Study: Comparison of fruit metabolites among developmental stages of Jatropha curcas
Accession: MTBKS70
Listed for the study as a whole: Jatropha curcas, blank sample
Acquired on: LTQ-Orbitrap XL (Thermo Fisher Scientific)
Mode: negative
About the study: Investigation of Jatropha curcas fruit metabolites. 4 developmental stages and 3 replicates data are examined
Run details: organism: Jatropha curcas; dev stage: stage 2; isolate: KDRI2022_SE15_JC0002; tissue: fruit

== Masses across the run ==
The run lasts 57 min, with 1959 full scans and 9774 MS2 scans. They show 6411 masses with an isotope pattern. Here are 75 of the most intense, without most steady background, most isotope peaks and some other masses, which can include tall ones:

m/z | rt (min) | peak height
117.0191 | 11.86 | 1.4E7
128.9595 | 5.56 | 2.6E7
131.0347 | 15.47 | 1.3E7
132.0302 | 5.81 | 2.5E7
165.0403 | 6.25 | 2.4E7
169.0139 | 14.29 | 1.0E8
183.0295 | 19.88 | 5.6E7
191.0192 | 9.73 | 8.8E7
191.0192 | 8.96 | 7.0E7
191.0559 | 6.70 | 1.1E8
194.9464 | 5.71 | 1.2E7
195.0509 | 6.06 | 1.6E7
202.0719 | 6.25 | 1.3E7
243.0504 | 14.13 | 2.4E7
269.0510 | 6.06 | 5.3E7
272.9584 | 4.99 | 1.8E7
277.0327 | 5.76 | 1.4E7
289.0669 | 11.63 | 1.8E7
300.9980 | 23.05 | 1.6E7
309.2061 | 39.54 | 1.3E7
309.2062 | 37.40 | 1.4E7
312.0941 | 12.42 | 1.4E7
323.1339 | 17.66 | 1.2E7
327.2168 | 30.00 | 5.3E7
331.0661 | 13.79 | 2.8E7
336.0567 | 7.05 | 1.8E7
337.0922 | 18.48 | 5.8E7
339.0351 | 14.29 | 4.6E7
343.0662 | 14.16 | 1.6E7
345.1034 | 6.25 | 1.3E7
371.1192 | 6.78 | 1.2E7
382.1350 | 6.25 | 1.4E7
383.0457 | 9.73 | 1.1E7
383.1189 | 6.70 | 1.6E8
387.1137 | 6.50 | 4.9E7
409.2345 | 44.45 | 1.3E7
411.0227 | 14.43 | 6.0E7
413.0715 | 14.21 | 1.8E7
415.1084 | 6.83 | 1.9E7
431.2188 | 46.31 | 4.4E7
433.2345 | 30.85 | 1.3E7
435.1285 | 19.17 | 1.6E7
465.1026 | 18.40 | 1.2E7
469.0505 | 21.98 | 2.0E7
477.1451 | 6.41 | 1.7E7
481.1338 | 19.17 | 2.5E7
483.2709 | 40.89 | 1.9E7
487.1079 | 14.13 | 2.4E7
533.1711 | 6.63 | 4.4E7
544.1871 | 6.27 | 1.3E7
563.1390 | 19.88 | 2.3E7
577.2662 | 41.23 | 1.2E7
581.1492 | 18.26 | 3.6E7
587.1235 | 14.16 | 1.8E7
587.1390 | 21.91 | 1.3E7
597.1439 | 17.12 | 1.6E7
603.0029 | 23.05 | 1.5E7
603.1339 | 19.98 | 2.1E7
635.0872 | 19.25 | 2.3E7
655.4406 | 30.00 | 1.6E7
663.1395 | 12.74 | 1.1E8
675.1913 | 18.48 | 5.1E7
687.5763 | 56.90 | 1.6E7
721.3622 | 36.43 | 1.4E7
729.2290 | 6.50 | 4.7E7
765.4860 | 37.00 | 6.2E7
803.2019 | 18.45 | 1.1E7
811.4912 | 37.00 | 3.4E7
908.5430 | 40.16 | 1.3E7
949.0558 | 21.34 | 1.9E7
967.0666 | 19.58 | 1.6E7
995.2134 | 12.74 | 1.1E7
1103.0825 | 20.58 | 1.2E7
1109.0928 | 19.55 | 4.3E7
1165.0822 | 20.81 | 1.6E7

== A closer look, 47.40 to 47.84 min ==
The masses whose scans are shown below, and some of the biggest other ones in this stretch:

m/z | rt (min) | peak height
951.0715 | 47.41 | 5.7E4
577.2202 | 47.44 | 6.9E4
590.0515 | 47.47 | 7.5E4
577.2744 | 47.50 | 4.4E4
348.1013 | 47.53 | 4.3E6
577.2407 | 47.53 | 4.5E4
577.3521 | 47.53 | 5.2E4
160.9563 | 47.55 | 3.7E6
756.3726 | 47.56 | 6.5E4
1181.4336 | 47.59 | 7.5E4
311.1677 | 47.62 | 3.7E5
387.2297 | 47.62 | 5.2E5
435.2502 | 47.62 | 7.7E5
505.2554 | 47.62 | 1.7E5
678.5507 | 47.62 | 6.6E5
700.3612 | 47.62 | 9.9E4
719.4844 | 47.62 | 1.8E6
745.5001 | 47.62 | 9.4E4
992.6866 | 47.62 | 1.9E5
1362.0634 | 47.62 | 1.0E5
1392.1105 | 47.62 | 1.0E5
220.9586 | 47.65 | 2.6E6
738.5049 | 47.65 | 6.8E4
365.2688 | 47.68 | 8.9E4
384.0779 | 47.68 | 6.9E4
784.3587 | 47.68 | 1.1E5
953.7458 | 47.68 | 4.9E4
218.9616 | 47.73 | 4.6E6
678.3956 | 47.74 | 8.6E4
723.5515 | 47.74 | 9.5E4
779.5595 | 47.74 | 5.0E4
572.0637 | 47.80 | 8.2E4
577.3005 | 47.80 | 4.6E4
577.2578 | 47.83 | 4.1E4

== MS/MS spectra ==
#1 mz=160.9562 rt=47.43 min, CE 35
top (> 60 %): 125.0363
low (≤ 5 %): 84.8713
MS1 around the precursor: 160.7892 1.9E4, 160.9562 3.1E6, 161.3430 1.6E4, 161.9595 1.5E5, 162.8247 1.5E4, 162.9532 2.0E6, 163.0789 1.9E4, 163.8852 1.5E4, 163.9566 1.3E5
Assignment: Ion formula probably C6H3Cl2O-. A better scan would help confirm this. Some main peaks are unassigned, so the spectrum may be mixed.

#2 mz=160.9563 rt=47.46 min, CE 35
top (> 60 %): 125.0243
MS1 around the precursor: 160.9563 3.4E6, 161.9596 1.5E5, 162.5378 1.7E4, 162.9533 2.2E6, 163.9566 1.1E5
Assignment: Ion formula probably C6H3Cl2O-. A better scan would help confirm this. Some main peaks are unassigned, so the spectrum may be mixed.

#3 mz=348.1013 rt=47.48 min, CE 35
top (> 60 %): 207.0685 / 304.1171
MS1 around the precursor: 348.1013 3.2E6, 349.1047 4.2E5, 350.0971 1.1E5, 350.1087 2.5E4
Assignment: Ion formula probably C16H18N3O4S-. A better scan would help confirm this.

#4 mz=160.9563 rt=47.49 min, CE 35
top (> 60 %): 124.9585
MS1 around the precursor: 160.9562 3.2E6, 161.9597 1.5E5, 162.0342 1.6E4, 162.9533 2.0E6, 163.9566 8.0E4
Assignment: Ion formula probably C6H3Cl2O-. May be an in-source fragment. Some main peaks are unassigned, so the spectrum may be mixed.

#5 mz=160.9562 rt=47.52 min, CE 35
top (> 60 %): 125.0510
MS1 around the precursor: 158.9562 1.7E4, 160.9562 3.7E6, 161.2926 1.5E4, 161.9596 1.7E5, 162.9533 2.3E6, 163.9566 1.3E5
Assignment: Ion formula probably C6H3Cl2O-. A better scan would help confirm this. Some main peaks are unassigned, so the spectrum may be mixed.

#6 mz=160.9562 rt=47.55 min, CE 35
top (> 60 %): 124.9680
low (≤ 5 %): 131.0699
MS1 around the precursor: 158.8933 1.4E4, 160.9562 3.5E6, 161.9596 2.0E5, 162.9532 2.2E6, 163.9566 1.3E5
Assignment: Ion formula probably C6H3Cl2O-. May be an in-source fragment. Some main peaks are unassigned, so the spectrum may be mixed.

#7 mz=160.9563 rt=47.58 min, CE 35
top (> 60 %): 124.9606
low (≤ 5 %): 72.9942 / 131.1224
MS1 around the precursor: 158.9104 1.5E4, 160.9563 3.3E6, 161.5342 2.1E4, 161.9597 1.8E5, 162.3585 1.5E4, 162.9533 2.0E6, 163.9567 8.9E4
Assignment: Ion formula probably C6H3Cl2O-. May be an in-source fragment. Some main peaks are unassigned, so the spectrum may be mixed.

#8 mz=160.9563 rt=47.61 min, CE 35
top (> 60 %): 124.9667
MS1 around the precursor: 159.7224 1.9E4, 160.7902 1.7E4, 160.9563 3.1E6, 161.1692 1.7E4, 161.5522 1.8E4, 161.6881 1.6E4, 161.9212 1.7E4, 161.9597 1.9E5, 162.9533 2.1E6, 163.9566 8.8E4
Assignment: Ion formula C6H3Cl2O-; adduct and structure open. May be an in-source fragment. Some main peaks are unassigned, so the spectrum may be mixed.

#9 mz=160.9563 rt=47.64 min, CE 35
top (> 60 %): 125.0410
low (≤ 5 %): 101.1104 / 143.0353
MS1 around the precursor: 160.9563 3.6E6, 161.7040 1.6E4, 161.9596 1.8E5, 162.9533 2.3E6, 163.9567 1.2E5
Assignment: Ion formula probably C6H3Cl2O-. May be an in-source fragment. Some main peaks are unassigned, so the spectrum may be mixed.

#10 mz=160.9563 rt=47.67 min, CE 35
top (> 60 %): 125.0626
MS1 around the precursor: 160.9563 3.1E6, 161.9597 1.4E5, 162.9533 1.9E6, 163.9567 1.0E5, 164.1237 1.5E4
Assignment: Ion formula probably C6H3Cl2O-. May be an in-source fragment. Some main peaks are unassigned, so the spectrum may be mixed.

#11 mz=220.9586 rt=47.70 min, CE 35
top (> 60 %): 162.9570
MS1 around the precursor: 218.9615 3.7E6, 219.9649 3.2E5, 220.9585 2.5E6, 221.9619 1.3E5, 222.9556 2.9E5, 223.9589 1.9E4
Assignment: Ion formula C8H5Cl2O3-; adduct and structure open. What was isolated is the M+2 isotope of that ion.

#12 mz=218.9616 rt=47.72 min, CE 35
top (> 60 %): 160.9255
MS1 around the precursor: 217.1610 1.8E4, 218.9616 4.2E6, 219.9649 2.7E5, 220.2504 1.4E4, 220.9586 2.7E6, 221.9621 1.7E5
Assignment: Ion formula C8H5Cl2O3-; adduct and structure open. A better scan would help confirm this. Some main peaks are unassigned, so the spectrum may be mixed.

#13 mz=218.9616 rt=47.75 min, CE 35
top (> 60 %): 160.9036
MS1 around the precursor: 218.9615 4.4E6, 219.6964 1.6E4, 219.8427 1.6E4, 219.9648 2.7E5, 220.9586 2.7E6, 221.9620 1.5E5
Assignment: Ion formula probably C8H5Cl2O3-. A better scan would help confirm this. Some main peaks are unassigned, so the spectrum may be mixed.

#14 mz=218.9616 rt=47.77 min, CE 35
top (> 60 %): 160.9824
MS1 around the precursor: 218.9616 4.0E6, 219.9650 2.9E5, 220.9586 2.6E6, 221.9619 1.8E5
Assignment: Ion formula probably C8H5Cl2O3-. Some main peaks are unassigned, so the spectrum may be mixed.

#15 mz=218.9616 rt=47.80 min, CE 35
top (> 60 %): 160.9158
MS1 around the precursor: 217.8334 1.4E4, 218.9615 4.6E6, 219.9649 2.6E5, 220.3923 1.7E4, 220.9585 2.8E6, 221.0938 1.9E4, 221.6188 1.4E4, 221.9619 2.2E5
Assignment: Ion formula probably C8H5Cl2O3-. A better scan would help confirm this. Some main peaks are unassigned, so the spectrum may be mixed.

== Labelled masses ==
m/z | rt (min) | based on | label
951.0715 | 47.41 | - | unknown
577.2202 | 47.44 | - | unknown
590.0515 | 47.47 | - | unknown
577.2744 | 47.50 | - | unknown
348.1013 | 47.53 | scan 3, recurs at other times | tentatively C16H18N3O4S- (perhaps background, or a peak's tail)
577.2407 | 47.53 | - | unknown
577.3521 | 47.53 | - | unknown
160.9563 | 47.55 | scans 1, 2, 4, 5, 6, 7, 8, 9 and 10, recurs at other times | tentatively C6H3Cl2O- (the spectrum may be mixed) (perhaps background, or a peak's tail)
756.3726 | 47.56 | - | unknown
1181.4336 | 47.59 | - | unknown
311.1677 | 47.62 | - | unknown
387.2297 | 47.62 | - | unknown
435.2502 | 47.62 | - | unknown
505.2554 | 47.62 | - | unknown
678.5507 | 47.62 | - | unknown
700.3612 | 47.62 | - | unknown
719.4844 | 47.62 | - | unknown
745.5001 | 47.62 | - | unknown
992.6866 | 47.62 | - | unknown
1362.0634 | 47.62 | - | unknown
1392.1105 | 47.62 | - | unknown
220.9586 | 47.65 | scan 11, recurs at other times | perhaps an isotope peak of C8H5Cl2O3- (perhaps background, or a peak's tail)
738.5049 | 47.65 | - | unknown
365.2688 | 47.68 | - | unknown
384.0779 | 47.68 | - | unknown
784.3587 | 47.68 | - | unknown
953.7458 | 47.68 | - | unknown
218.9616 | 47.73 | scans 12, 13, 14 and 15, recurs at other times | probably C8H5Cl2O3- (the spectrum may be mixed) (perhaps background, or a peak's tail)
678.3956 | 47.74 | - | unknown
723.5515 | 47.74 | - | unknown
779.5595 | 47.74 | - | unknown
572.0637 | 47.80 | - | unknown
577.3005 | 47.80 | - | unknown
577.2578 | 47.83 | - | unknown